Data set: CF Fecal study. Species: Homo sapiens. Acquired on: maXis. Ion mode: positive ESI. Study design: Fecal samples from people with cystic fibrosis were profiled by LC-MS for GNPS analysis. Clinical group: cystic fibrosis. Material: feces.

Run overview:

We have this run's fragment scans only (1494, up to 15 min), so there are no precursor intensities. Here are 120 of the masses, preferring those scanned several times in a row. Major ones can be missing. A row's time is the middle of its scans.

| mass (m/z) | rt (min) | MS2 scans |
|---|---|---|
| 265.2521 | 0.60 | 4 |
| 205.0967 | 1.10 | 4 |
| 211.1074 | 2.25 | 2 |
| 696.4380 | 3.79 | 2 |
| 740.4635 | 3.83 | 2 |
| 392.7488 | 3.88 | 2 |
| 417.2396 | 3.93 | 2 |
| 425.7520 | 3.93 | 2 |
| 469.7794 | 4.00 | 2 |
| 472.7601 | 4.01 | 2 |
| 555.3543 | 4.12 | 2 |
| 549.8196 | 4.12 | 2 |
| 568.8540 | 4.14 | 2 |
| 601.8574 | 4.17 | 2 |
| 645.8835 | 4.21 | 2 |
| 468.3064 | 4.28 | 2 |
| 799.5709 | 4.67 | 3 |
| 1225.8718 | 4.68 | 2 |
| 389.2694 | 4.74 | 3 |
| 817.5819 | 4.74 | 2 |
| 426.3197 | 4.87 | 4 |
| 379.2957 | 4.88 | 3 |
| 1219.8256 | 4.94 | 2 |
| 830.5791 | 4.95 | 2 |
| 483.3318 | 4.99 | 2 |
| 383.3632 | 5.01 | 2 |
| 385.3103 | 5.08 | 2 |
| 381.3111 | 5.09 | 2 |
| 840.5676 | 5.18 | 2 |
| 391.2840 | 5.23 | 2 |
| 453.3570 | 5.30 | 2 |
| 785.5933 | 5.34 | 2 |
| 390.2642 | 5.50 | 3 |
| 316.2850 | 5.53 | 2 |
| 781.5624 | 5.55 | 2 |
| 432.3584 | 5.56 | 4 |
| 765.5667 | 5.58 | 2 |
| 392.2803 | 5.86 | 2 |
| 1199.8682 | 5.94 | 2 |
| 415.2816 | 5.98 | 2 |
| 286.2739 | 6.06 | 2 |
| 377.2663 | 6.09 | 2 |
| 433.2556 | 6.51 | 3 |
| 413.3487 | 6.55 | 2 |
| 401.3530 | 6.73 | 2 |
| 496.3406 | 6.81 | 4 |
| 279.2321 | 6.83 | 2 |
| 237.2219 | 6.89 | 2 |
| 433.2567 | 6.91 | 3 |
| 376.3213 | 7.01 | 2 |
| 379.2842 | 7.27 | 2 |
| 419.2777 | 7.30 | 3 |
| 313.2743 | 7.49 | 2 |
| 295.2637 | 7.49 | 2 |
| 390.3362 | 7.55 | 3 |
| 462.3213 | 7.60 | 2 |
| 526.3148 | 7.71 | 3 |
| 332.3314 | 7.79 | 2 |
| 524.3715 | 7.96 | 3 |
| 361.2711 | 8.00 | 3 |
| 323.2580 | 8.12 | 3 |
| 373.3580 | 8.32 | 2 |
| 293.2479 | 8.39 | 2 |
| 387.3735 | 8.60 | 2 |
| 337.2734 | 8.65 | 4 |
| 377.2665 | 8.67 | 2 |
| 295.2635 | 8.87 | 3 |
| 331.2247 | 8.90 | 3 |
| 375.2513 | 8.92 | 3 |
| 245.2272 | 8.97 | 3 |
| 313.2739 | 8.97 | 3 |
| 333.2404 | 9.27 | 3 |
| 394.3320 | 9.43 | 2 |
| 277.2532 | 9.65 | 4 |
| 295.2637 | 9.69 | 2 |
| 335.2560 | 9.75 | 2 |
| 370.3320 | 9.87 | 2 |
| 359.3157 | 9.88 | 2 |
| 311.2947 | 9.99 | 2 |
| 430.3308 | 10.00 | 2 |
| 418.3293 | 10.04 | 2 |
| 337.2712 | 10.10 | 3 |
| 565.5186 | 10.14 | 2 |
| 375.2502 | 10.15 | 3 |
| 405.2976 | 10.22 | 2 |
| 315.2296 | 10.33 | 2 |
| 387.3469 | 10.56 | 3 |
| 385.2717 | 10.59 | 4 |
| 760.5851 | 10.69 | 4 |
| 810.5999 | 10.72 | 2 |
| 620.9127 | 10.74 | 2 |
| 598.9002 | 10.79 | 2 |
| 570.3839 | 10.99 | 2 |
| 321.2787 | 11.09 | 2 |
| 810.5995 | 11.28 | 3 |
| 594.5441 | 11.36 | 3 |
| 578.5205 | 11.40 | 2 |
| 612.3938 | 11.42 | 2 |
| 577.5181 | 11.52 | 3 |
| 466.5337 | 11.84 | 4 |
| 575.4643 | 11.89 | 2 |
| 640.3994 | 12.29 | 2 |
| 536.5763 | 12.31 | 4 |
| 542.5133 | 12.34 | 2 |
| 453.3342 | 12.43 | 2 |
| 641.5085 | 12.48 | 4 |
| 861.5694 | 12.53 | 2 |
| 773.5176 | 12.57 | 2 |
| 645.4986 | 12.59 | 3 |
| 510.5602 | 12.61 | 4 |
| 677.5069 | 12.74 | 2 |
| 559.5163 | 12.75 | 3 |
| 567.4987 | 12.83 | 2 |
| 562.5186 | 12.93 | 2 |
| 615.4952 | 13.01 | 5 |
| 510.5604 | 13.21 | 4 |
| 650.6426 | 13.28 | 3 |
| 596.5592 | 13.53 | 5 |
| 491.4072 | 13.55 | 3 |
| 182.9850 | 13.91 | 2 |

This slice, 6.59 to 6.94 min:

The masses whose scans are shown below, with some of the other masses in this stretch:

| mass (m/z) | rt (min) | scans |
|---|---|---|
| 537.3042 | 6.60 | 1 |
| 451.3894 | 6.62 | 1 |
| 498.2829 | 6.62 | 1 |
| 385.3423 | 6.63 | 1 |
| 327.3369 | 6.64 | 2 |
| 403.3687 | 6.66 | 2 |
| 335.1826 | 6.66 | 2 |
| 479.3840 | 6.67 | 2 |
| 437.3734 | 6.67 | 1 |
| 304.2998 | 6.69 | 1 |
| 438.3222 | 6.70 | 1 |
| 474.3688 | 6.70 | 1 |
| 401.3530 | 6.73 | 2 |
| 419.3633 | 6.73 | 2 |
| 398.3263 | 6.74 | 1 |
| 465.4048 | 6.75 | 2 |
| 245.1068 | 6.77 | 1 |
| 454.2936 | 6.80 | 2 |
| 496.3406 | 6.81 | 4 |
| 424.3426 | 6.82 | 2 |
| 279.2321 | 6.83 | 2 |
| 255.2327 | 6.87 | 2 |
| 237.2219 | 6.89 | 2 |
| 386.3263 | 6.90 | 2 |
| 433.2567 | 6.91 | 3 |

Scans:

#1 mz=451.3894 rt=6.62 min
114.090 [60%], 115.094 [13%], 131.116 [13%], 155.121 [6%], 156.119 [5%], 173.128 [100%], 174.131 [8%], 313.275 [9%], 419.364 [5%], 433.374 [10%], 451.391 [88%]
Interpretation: Best ion formula, uncertain: C27H51N2O3+. (p = 0.79).
Assigned peaks: 451.391 = C27H51N2O3+ (precursor) | 419.364 = C26H47N2O2+ loss of CH4O | 313.275 = C19H37O3+ | 173.128 = C8H17N2O2+ | 114.090 = C6H12NO+

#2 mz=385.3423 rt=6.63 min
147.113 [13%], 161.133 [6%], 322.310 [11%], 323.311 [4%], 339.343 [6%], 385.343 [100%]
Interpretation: Best ion formula, uncertain: C22H45N2O3+. (p = 0.68).
Assigned peaks: 385.343 = C22H45N2O3+ (precursor) | 322.310 = C21H40NO+ loss of CH5NO2 | 161.133 = C12H17+ | 147.113 = C6H15N2O2+

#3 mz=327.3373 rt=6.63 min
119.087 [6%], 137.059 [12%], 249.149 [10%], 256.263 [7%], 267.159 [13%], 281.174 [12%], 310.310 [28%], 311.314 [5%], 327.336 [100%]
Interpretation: Ion C20H43N2O+, likely [M+H]+ of C20H42N2O; structure open.

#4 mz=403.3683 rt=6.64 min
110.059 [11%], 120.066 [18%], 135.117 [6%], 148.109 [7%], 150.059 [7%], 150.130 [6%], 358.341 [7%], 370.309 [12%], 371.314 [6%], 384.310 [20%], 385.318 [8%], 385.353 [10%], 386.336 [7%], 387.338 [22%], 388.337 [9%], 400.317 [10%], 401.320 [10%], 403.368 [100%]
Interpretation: Small ions: 135.117 C10H15+, 120.066 C4H10NO3+. Formula: undetermined. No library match.

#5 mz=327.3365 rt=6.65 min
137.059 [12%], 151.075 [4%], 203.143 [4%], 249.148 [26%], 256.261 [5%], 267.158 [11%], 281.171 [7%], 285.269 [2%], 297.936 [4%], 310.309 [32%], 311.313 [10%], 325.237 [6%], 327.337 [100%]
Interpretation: Ion C20H43N2O+, likely [M+H]+ of C20H42N2O; structure open.

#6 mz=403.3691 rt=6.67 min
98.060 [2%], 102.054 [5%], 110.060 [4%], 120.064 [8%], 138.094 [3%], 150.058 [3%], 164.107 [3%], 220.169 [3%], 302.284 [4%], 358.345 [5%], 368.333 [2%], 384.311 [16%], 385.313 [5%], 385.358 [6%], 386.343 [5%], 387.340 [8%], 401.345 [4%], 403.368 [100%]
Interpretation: Neutral losses: NH3 to 386.343, H2O to 385.358, H2O + NH3 to 368.333, CH3NO to 358.345. Small ions: 164.107 C10H14NO+, 120.064 C4H10NO3+, 102.054 C4H8NO2+. Formula: undetermined. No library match.

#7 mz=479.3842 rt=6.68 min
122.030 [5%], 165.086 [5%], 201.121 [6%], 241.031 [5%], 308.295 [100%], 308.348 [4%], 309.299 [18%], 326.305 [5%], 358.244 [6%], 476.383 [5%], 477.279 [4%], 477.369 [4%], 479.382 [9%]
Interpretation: Tentative formulas, best first: C28H51N2O4+, score 0.23. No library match.

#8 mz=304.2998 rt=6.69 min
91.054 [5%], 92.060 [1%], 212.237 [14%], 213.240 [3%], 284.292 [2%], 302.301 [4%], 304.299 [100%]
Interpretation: Benzododecinium, CCCCCCCCCCCC[N+](C)(C)Cc1ccccc1 or a close isomer (C21H38N, [M]+). (p = 0.95). Class: Benzene and substituted derivatives.
Assigned peaks: 304.299 = C21H38N+ (precursor) | 212.237 = C14H30N+ loss of C7H8 | 91.054 = C7H7+

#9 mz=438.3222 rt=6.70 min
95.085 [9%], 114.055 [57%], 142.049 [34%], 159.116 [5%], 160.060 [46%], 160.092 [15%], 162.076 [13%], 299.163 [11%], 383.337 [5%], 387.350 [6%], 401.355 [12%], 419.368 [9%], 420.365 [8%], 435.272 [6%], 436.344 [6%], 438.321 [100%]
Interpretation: Best ion formula, uncertain: C25H44NO5+. (p = 0.78).
Assigned peaks: 438.321 = C25H44NO5+ (precursor) | 162.076 = C6H12NO4+ | 160.060 = C6H10NO4+ | 159.116 = C12H15+ | 142.049 = C6H8NO3+ | 114.055 = C5H8NO2+ | 95.085 = C7H11+

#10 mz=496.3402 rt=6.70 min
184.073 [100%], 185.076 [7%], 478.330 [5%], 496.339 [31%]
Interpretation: Ion formula C24H51NO7P+; adduct and structure open. (p = 0.99). Class: Glycerophospholipids.
Assigned peaks: 496.339 = C24H51NO7P+ (precursor) | 478.330 = C24H49NO6P+ loss of H2O | 184.073 = C5H15NO4P+

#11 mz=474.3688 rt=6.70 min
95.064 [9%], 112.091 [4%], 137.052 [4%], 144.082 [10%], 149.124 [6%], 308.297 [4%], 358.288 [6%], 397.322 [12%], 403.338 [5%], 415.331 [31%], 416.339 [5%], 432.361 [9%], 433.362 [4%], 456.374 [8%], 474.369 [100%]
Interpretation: Small ions: 144.082 C10H10N+. Tentative formulas, best first: C28H48N3O3+, score 0.11. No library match.

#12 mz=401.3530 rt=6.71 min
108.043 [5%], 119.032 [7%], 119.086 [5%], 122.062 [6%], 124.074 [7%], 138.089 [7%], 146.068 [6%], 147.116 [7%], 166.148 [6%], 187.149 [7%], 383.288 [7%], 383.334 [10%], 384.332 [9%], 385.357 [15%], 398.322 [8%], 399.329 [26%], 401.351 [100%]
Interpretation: Best ion formula, uncertain: C26H45N2O+. This ion alone may not settle the call.

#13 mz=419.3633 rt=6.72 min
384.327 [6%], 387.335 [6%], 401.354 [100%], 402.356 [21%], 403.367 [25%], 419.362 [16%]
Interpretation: Best ion formula, uncertain: C26H47N2O2+. (p = 0.90).
Assigned peaks: 419.362 = C26H47N2O2+ (precursor) | 401.354 = C26H45N2O+ loss of H2O | 387.335 = C25H43N2O+ loss of CH4O | 384.327 = C26H42NO+ loss of H2O + NH3

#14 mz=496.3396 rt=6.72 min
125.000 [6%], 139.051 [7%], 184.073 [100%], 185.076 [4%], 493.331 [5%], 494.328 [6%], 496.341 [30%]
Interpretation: Ion formula C24H51NO7P+; adduct and structure open. (p = 0.99). Class: Glycerophospholipids.
Assigned peaks: 496.341 = C24H51NO7P+ (precursor) | 184.073 = C5H15NO4P+ | 139.051 = C4H12O3P+ | 125.000 = C2H6O4P+

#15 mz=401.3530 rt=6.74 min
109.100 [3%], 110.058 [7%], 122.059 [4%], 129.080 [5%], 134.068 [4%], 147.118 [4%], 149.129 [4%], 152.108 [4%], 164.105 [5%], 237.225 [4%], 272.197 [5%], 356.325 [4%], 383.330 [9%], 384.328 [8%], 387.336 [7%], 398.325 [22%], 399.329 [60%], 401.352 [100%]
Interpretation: Best ion formula, uncertain: C26H45N2O+. This ion alone may not settle the call.

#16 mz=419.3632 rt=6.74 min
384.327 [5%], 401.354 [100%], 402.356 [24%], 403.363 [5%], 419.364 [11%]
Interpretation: Best ion formula, uncertain: C26H47N2O2+. (p = 0.90).
Assigned peaks: 419.364 = C26H47N2O2+ (precursor) | 401.354 = C26H45N2O+ loss of H2O | 384.327 = C26H42NO+ loss of H2O + NH3

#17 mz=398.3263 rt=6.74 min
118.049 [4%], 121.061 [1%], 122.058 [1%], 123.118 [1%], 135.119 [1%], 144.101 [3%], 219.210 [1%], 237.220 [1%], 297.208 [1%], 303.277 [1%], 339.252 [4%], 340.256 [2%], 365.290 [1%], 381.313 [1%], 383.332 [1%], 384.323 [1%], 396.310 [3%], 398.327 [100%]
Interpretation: Best ion formula, uncertain: C23H44NO4+. (p = 0.74). Class: Fatty Acyls.
Assigned peaks: 398.327 = C23H44NO4+ (precursor) | 365.290 = C22H39NO3+• | 339.252 = C20H35O4+ loss of C3H9N | 237.220 = C16H29O+ | 219.210 = C16H27+ | 144.101 = C7H14NO2+ | 123.118 = C9H15+ | 118.049 = C4H8NO3+

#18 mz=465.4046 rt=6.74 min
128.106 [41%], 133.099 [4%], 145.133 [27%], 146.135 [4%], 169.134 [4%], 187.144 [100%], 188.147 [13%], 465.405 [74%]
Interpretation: Tentative formulas, best first: C28H53N2O3+, score 0.83. If right, neutral C28H52N2O3, [M+H]+. Assuming C28H53N2O3+: assigned ions: 187.144 C9H19N2O2+, 169.134 C9H17N2O+, 145.133 C7H17N2O+, 128.106 C7H14NO+. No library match.

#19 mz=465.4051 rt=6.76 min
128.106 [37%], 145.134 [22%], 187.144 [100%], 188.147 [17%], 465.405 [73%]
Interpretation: Best formula C28H52N2O3 as [M+H]+; not identified further.
Assigned peaks: 465.405 = C28H53N2O3+ (precursor) | 187.144 = C9H19N2O2+ | 145.134 = C7H17N2O+ | 128.106 = C7H14NO+

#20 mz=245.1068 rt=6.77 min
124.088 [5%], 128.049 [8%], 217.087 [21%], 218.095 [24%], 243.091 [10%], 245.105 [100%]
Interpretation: Ion C17H13N2+, likely [M+H]+ of C17H12N2; structure open. (p = 0.98).
Assigned peaks: 245.105 = C17H13N2+ (precursor) | 218.095 = C16H12N+ loss of HCN | 217.087 = C16H11N+• | 128.049 = C9H6N+

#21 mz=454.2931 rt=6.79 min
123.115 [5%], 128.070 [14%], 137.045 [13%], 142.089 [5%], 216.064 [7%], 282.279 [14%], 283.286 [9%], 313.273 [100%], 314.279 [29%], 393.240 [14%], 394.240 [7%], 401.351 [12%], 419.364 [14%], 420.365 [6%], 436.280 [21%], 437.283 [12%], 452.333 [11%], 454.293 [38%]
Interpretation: Level 3: LPE 16:0 | C21H44NO7P | [M+H]+.
Assigned peaks: 454.293 = C21H45NO7P+ (precursor) | 436.280 = C21H43NO6P+ loss of H2O | 393.240 = C19H38O6P+ loss of C2H7NO | 313.273 = C19H37O3+ | 282.279 = C18H36NO+ | 128.070 = C6H10NO2+

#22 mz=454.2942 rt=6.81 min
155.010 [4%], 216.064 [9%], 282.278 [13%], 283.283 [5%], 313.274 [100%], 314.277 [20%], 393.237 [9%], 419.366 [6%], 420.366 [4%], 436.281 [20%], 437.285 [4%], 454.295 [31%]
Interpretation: Lipid: LPE 16:0 (C21H44NO7P, [M+H]+). The spectrum gives chain length, not branching or attachment site.
Assigned peaks: 454.295 = C21H45NO7P+ (precursor) | 436.281 = C21H43NO6P+ loss of H2O | 393.237 = C19H38O6P+ loss of C2H7NO | 313.274 = C19H37O3+ | 282.278 = C18H36NO+ | 155.010 = C3H8O5P+

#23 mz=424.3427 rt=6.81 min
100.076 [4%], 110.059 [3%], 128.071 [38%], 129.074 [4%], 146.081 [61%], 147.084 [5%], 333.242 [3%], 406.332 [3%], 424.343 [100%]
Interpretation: Best ion formula, uncertain: C25H46NO4+. (p = 0.81).
Assigned peaks: 424.343 = C25H46NO4+ (precursor) | 406.332 = C25H44NO3+ loss of H2O | 146.081 = C6H12NO3+ | 128.071 = C6H10NO2+ | 110.059 = C6H8NO+ | 100.076 = C5H10NO+

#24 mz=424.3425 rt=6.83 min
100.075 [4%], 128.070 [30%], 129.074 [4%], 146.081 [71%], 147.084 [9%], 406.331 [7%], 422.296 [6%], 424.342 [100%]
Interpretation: Best ion formula, uncertain: C25H46NO4+. (p = 0.81).
Assigned peaks: 424.342 = C25H46NO4+ (precursor) | 406.331 = C25H44NO3+ loss of H2O | 146.081 = C6H12NO3+ | 128.070 = C6H10NO2+ | 100.075 = C5H10NO+

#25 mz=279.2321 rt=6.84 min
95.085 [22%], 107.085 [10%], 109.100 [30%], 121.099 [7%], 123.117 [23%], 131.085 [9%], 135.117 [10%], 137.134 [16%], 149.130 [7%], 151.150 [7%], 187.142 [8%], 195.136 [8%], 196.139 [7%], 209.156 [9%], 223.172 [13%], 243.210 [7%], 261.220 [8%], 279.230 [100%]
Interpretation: Ion formula C18H31O2+; adduct and structure open. (p = 1.00).
Assigned peaks: 279.230 = C18H31O2+ (precursor) | 261.220 = C18H29O+ loss of H2O | 243.210 = C18H27+ loss of 2 H2O | 195.136 = C12H19O2+ loss of C6H12 | 135.117 = C10H15+ | 131.085 = C10H11+ | 123.117 = C9H15+ | 109.100 = C8H13+ | 107.085 = C8H11+ | 95.085 = C7H11+

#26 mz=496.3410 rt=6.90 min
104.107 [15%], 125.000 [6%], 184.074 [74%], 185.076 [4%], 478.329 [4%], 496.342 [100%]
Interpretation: lysophosphatidylcholine; LPC 16:0; C24H50NO7P; [M+H]+.
Assigned peaks: 496.342 = C24H51NO7P+ (precursor) | 478.329 = C24H49NO6P+ loss of H2O | 184.074 = C5H15NO4P+ | 125.000 = C2H6O4P+ | 104.107 = C5H14NO+

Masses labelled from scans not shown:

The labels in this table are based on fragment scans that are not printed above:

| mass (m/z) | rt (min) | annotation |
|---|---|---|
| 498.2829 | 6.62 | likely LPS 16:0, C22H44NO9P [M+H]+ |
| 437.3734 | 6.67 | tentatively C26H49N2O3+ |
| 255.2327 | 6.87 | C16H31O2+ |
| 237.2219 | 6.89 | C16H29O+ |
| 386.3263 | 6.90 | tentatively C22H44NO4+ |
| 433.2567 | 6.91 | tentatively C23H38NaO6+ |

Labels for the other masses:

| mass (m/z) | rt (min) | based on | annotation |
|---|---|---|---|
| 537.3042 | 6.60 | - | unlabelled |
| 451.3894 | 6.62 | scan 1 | tentatively C27H51N2O3+ |
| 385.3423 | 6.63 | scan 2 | tentatively C22H45N2O3+ |
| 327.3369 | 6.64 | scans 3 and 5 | probably C20H42N2O [M+H]+ |
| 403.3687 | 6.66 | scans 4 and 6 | unlabelled |
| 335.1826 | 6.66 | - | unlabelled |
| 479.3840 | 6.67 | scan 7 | unlabelled |
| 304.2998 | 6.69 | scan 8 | Benzododecinium or an isomer, C21H38N [M]+, usually a lab contaminant |
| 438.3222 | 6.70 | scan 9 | tentatively C25H44NO5+ |
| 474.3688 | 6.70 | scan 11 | unlabelled |
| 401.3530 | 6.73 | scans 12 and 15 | tentatively C26H45N2O+ |
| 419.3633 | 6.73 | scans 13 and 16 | tentatively C26H47N2O2+ |
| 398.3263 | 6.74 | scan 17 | tentatively C23H44NO4+ |
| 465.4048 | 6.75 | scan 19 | probably C28H52N2O3 [M+H]+ |
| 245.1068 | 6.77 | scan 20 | probably C17H12N2 [M+H]+ |
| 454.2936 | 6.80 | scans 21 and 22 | LPE 16:0, C21H44NO7P [M+H]+ |
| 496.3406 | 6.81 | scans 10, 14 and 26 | LPC 16:0, C24H50NO7P [M+H]+ |
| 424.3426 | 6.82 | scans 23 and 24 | tentatively C25H46NO4+ |
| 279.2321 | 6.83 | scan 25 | C18H31O2+ |